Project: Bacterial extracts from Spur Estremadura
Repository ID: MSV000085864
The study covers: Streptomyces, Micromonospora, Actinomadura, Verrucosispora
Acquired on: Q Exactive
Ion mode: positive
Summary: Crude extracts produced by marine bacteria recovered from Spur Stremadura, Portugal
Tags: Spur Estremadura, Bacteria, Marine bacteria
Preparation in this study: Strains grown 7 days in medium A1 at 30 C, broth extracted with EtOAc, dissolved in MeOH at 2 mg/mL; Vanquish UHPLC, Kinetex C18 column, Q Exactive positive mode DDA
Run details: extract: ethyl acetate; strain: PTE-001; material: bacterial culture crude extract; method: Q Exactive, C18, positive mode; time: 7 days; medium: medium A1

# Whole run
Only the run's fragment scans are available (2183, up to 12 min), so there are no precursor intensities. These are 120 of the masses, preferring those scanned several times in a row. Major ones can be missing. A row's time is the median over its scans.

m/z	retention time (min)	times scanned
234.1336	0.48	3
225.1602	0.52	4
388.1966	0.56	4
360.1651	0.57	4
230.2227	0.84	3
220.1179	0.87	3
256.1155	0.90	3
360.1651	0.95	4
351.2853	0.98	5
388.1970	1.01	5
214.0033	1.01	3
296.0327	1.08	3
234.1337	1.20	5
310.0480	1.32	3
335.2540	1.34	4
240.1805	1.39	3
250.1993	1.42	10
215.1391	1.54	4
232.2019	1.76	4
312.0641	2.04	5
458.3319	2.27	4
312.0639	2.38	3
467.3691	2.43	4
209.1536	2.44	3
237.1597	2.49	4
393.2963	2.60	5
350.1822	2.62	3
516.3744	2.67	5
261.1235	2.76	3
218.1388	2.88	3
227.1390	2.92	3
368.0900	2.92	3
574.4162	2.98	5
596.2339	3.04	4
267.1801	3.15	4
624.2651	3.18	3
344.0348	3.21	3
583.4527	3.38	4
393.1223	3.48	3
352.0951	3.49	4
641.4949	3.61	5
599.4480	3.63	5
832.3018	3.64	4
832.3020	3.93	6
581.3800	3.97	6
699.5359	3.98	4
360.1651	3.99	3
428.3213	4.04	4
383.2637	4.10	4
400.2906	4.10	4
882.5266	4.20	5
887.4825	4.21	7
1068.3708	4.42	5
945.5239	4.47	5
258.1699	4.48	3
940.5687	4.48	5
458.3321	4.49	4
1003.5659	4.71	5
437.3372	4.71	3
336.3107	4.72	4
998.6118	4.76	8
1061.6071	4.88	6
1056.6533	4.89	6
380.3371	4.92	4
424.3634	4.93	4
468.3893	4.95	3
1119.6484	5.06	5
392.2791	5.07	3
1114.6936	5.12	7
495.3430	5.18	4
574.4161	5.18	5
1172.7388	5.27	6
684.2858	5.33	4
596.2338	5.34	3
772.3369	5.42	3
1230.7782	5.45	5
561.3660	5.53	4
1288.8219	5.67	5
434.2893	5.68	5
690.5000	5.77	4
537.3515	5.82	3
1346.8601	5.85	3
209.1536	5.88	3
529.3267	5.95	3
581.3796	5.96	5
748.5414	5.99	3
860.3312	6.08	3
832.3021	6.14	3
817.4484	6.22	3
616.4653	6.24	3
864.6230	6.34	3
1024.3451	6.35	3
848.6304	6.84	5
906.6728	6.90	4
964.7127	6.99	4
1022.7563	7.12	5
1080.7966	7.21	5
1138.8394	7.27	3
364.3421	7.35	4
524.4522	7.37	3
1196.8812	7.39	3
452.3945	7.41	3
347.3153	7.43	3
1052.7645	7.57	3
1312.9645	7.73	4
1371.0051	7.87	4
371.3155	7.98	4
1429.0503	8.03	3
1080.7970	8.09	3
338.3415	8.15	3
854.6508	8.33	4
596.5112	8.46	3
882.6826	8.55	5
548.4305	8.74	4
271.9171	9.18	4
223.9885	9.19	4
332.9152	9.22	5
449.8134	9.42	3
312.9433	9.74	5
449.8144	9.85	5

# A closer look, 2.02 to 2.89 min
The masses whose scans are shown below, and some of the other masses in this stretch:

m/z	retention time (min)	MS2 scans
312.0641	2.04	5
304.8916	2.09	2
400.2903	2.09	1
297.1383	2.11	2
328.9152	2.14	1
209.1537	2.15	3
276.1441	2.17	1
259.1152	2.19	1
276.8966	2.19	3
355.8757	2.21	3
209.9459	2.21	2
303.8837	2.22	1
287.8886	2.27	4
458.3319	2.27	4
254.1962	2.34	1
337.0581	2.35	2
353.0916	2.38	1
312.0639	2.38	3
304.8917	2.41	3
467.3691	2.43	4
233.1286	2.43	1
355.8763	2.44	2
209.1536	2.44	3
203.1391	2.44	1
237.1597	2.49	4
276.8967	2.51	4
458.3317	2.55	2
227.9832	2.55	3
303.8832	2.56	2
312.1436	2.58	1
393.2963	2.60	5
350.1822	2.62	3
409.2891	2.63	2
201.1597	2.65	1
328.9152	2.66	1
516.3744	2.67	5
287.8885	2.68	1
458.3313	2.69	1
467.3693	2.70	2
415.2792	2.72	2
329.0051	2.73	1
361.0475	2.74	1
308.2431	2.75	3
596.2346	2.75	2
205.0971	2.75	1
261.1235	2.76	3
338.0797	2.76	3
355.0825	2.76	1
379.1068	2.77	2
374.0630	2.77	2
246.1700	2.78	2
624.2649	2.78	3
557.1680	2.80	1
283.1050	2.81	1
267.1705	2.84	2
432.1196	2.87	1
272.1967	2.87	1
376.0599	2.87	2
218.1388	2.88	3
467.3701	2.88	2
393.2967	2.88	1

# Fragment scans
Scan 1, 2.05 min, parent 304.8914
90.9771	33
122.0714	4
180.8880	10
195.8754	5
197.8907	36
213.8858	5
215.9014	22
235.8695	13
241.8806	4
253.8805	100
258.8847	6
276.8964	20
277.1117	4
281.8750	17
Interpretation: Reads as inorganic or metal-containing ion. Confidence 0.80.

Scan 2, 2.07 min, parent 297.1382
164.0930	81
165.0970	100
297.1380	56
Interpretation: Neutral losses: C5H8O4 to 165.0970. Formula: undetermined. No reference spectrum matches.

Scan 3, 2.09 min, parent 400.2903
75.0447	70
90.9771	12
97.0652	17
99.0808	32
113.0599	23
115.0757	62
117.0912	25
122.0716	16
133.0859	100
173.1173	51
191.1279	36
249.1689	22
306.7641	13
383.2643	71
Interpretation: C18H42NO8+; most likely C18H38O8 as [M+NH4]+. No structure assigned. Confidence 0.89.
Peaks: 75.0447 C3H7O2+; 97.0652 C6H9O+; 99.0808 C6H11O+; 113.0599 C6H9O2+; 115.0757 C6H11O2+; 117.0912 C6H13O2+; 122.0716 C8H10O+•; 133.0859 C6H13O3+; 173.1173 C9H17O3+; 191.1279 C9H19O4+; 383.2643 C18H39O8+ loss of NH3

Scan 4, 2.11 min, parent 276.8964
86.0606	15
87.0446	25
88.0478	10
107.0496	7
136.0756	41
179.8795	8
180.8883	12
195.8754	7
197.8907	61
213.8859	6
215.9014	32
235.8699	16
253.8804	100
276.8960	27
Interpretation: Reads as inorganic or metal-containing ion. Confidence 0.80.

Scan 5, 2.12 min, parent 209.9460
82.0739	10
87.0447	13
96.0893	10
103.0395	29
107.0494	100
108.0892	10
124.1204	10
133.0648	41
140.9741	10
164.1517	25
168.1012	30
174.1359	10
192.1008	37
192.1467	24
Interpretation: Formula: undetermined. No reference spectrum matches.

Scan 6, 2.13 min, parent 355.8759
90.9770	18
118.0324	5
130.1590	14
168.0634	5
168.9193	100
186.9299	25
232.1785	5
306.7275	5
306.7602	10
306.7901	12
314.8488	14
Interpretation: Reads as inorganic or metal-containing ion. Confidence 0.80.

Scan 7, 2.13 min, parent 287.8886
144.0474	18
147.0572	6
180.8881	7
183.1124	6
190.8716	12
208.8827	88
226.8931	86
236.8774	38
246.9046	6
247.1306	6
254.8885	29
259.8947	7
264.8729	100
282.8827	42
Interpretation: Reads as inorganic or metal-containing ion. Confidence 0.80.

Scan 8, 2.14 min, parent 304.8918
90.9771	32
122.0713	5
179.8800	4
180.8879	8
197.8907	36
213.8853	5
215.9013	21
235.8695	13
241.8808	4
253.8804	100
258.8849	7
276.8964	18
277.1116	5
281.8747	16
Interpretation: Reads as inorganic or metal-containing ion. Confidence 0.80.

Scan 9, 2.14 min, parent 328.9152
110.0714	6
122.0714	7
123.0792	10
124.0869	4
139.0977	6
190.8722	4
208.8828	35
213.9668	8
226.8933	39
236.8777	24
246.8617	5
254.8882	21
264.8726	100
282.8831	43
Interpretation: Reads as inorganic or metal-containing ion. Confidence 0.80.

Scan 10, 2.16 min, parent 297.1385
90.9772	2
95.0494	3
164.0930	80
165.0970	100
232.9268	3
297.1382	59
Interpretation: Composition C12H18N5O4+; not identified further. What was isolated is the M+1 isotope of that ion.

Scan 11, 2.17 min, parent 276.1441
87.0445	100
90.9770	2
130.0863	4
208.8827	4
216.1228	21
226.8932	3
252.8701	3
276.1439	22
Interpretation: [M+H]+ of C12H21NO6, probably 2-[bis(2-acetyloxyethyl)amino]ethyl acetate, CC(=O)OCCN(CCOC(C)=O)CCOC(C)=O. Confidence 0.75. Likely class: Carboxylic acids and derivatives.
Peaks: 87.0445 C4H7O2+ (piece *CCOC(C)=O); 130.0863 C6H12NO2+ loss of C6H10O4; 216.1228 C10H18NO4+ (piece *CCN(CCOC(C)=O)CCOC(C)=O); 276.1439 C12H22NO6+ (precursor)
Candidates for C12H21NO6 [M+H]+, with the chance of each: 2-[bis(2-acetyloxyethyl)amino]ethyl acetate, CC(=O)OCCN(CCOC(C)=O)CCOC(C)=O, p=0.75; not listed, p=0.25

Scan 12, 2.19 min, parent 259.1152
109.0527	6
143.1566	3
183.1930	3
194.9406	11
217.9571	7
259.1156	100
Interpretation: Composition C10H20NaO6+; not identified further. This ion alone may not settle the call.

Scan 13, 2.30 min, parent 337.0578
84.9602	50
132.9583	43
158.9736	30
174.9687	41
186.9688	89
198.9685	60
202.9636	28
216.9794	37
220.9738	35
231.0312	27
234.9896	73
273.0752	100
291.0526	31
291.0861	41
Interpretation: Neutral losses: CH2O2 to 291.0526. Formula: undetermined. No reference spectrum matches.

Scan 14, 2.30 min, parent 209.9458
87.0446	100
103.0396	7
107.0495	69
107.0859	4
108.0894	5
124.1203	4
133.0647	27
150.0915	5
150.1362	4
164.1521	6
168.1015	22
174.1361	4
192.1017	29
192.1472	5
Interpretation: Formula: undetermined. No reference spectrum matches.

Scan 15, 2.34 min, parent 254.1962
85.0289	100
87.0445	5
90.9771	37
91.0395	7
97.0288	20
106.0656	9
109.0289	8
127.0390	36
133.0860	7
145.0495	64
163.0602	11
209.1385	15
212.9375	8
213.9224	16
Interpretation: Best ion formula, uncertain: C11H28NO5+. The call may need more than this one scan.

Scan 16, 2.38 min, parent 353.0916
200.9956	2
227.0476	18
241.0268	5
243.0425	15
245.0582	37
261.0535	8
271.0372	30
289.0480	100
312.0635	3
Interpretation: Reads as iron adduct ion (FeC15H23NO5+). Confidence 0.61.

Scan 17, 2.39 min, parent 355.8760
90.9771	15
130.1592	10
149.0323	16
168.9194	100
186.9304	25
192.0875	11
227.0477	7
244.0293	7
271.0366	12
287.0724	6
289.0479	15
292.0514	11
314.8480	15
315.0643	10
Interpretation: Reads as inorganic or metal-containing ion. A better scan would help confirm this. Confidence 0.78.

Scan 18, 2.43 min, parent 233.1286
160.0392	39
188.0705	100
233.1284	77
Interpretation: [M+H]+ of C13H16N2O2, probably 2-[3-(dimethylamino)propyl]isoindole-1,3-dione, CN(C)CCCN1C(=O)c2ccccc2C1=O. Confidence 0.71. Likely class: Isoindoles and derivatives.
Peaks: 160.0392 C9H6NO2+ (piece *CN1C(=O)c2ccccc2C1=O); 188.0705 C11H10NO2+ loss of C2H7N; 233.1284 C13H17N2O2+ (precursor)
Candidates for C13H16N2O2 [M+H]+, with the chance of each: 2-[3-(dimethylamino)propyl]isoindole-1,3-dione, CN(C)CCCN1C(=O)c2ccccc2C1=O, p=0.71; 2-[3-(ethylamino)propyl]isoindole-1,3-dione, CCNCCCN1C(=O)c2ccccc2C1=O, p=0.03; not listed, p=0.26

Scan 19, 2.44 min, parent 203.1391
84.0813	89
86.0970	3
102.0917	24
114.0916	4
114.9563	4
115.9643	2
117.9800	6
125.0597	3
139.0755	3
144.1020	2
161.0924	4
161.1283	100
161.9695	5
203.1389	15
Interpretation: C9H19N2O3+; most likely C9H18N2O3 as [M+H]+. No structure assigned. Confidence 0.90. Likely class: Carboxylic acids and derivatives.
Peaks: 84.0813 C5H10N+ loss of C4H9NO3; 102.0917 C5H12NO+ loss of C4H7NO2; 114.0916 C6H12NO+ loss of C3H7NO2; 161.1283 C7H17N2O2+ loss of C2H2O; 203.1389 C9H19N2O3+ (precursor)
Candidates for C9H18N2O3 [M+H]+, with the chance of each: CC(=O)NCCCCCN(O)C(C)=O (in silico), p=0.21; not listed, p=0.79

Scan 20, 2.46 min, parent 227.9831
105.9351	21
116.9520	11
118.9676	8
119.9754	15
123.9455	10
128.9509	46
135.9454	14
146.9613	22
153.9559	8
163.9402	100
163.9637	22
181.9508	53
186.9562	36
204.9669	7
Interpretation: Reads as inorganic or metal-containing ion. Confidence 0.80.

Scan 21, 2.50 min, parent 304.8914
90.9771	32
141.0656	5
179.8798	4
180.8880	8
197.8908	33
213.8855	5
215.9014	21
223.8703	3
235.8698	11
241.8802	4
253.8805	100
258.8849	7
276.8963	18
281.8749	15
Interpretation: Reads as inorganic or metal-containing ion. Confidence 0.80.

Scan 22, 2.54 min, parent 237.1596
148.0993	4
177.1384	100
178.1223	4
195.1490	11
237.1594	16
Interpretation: C13H21N2O2+; most likely C13H20N2O2 as [M+H]+. No structure assigned. Confidence 0.85.
Peaks: 177.1384 C11H17N2+ loss of C2H4O2; 195.1490 C11H19N2O+ loss of C2H2O; 237.1594 C13H21N2O2+ (precursor)

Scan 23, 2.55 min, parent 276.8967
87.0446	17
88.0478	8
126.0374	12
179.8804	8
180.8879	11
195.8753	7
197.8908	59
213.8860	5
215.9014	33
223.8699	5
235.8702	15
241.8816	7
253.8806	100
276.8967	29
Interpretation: Reads as inorganic or metal-containing ion. Confidence 0.80.

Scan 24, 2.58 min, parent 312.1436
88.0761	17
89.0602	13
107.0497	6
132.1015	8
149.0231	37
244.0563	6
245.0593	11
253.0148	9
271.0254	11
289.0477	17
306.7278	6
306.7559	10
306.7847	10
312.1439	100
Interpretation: Best ion formula, uncertain: C15H22NO6+. A better scan would help confirm this.

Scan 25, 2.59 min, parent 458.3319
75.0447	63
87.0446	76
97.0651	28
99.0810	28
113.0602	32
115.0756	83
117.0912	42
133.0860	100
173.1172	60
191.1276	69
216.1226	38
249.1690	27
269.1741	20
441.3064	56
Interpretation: Composition C21H48NO9+; not identified further. Confidence 0.99. Likely class: Organooxygen compounds.
Peaks: 75.0447 C3H7O2+; 87.0446 C4H7O2+; 97.0651 C6H9O+; 99.0810 C6H11O+; 113.0602 C6H9O2+; 115.0756 C6H11O2+; 117.0912 C6H13O2+; 133.0860 C6H13O3+; 173.1172 C9H17O3+; 191.1276 C9H19O4+; 216.1226 C10H18NO4+; 249.1690 C12H25O5+; 441.3064 C21H45O9+ loss of NH3

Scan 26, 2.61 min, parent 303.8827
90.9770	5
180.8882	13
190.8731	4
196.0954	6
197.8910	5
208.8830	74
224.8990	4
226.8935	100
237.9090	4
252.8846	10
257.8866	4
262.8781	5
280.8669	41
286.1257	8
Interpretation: Reads as inorganic or metal-containing ion. Confidence 0.80.

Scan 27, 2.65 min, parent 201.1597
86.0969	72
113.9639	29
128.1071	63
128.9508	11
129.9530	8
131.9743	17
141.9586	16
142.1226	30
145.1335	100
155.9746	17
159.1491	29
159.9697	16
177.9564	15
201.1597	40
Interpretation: Tentatively CCC(=O)NCCCCCNC(C)=O or a related isomer (C10H20N2O2, [M+H]+). The candidate was generated in silico. Confidence 0.89. Likely class: Carboxylic acids and derivatives.
Peaks: 86.0969 C5H12N+ loss of C5H9NO2; 128.1071 C7H14NO+ loss of C3H7NO; 142.1226 C8H16NO+ loss of C2H5NO; 145.1335 C7H17N2O+ loss of C3H4O; 159.1491 C8H19N2O+ loss of C2H2O; 201.1597 C10H21N2O2+ (precursor)

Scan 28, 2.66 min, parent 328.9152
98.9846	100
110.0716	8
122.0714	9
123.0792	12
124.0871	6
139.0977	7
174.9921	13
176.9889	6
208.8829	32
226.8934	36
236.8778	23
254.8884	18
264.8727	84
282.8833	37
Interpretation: Reads as inorganic or metal-containing ion. Confidence 0.80.

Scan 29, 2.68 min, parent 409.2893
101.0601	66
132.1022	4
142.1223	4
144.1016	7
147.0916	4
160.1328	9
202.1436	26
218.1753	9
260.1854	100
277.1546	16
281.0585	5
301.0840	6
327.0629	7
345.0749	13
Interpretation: Small ions: 160.1328 C8H18NO2+, 144.1016 C7H14NO2+, 101.0601 C5H9O2+. Formula: undetermined. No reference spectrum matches.

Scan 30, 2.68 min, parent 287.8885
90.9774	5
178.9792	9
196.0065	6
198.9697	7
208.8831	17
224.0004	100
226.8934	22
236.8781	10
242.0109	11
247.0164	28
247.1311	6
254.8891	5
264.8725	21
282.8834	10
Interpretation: Reads as inorganic or metal-containing ion. A better scan would help confirm this. Confidence 0.78.

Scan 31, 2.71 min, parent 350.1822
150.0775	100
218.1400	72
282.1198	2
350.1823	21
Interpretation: C16H24N5O4+; most likely C16H23N5O4 as [M+H]+. No structure assigned. Confidence 0.98. Likely class: Purine nucleosides.
Peaks: 150.0775 C6H8N5+; 218.1400 C11H16N5+ loss of C5H8O4; 350.1823 C16H24N5O4+ (precursor)
Candidates for C16H23N5O4 [M+H]+, with the chance of each: CC(C)=CCN(C)c1ncnc2c1ncn2C1OC(CO)C(O)C1O (in silico), p=0.19; not listed, p=0.81

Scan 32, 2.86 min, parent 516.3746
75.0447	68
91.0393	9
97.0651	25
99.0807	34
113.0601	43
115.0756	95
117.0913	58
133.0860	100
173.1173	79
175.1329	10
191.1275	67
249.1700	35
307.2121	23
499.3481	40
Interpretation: C24H54NO10+; most likely C24H50O10 as [M+NH4]+. No structure assigned. Confidence 0.96.
Peaks: 75.0447 C3H7O2+; 91.0393 C3H7O3+; 97.0651 C6H9O+; 99.0807 C6H11O+; 113.0601 C6H9O2+; 115.0756 C6H11O2+; 117.0913 C6H13O2+; 133.0860 C6H13O3+; 173.1173 C9H17O3+; 175.1329 C9H19O3+; 191.1275 C9H19O4+; 249.1700 C12H25O5+; 499.3481 C24H51O10+ loss of NH3

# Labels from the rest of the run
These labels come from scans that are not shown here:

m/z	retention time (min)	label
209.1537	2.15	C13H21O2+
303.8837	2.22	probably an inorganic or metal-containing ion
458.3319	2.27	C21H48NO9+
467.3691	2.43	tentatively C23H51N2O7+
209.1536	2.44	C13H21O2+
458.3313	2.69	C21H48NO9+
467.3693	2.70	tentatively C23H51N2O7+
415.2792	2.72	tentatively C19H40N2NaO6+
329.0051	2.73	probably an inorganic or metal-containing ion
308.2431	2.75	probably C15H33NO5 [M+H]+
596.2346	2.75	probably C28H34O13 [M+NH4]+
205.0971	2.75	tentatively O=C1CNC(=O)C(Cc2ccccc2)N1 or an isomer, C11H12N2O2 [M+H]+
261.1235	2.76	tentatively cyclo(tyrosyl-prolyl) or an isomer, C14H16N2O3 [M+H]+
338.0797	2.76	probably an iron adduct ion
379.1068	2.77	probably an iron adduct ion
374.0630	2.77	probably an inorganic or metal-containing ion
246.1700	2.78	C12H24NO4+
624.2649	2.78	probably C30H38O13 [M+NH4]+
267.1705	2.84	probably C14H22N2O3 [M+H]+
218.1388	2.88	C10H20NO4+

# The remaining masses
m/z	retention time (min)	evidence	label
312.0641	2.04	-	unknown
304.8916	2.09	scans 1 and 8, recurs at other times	probably an inorganic or metal-containing ion (perhaps background, or a peak's tail)
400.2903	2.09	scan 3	probably C18H38O8 [M+NH4]+
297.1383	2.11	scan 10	perhaps an isotope peak of C12H18N5O4+
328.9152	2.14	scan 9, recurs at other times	probably an inorganic or metal-containing ion (perhaps background, or a peak's tail)
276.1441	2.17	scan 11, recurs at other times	likely 2-[bis(2-acetyloxyethyl)amino]ethyl acetate, C12H21NO6 [M+H]+, usually a lab contaminant (perhaps background, or a peak's tail)
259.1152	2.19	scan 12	probably C10H20NaO6+
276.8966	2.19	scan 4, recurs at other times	probably an inorganic or metal-containing ion (perhaps background, or a peak's tail)
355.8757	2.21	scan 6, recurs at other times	probably an inorganic or metal-containing ion (perhaps background, or a peak's tail)
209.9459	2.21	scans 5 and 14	unknown
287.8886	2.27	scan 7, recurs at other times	probably an inorganic or metal-containing ion (perhaps background, or a peak's tail)
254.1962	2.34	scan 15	tentatively C11H28NO5+
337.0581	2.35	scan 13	unknown
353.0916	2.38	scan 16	probably an iron adduct ion
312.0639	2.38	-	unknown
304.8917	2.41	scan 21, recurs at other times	probably an inorganic or metal-containing ion (perhaps background, or a peak's tail)
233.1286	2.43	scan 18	likely 2-[3-(dimethylamino)propyl]isoindole-1,3-dione, C13H16N2O2 [M+H]+
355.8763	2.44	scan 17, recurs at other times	probably an inorganic or metal-containing ion (perhaps background, or a peak's tail)
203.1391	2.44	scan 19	probably C9H18N2O3 [M+H]+
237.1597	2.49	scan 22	probably C13H20N2O2 [M+H]+
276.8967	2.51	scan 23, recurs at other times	probably an inorganic or metal-containing ion (perhaps background, or a peak's tail)
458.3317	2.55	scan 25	C21H48NO9+
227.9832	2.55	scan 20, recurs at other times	probably an inorganic or metal-containing ion (perhaps background, or a peak's tail)
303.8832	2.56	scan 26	probably an inorganic or metal-containing ion
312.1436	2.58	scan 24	tentatively C15H22NO6+
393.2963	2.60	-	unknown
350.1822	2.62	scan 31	probably C16H23N5O4 [M+H]+
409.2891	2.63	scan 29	unknown
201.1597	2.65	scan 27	tentatively CCC(=O)NCCCCCNC(C)=O or an isomer, C10H20N2O2 [M+H]+
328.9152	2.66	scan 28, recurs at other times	probably an inorganic or metal-containing ion (perhaps background, or a peak's tail)
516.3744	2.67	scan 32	probably C24H50O10 [M+NH4]+
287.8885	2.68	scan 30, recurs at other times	probably an inorganic or metal-containing ion (perhaps background, or a peak's tail)
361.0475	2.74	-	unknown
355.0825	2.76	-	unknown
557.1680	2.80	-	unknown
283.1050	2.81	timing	probably [M+Na]+ of the molecule that gives 261.1235 (tentatively cyclo(tyrosyl-prolyl) or an isomer)
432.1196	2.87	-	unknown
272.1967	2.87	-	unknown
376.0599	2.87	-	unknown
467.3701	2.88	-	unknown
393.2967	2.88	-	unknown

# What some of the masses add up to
- At 2.76 min, 2 masses probably come from one molecule, tentatively cyclo(tyrosyl-prolyl) or an isomer (C14H16N2O3): 261.1235 [M+H]+ and 283.1050 [M+Na]+.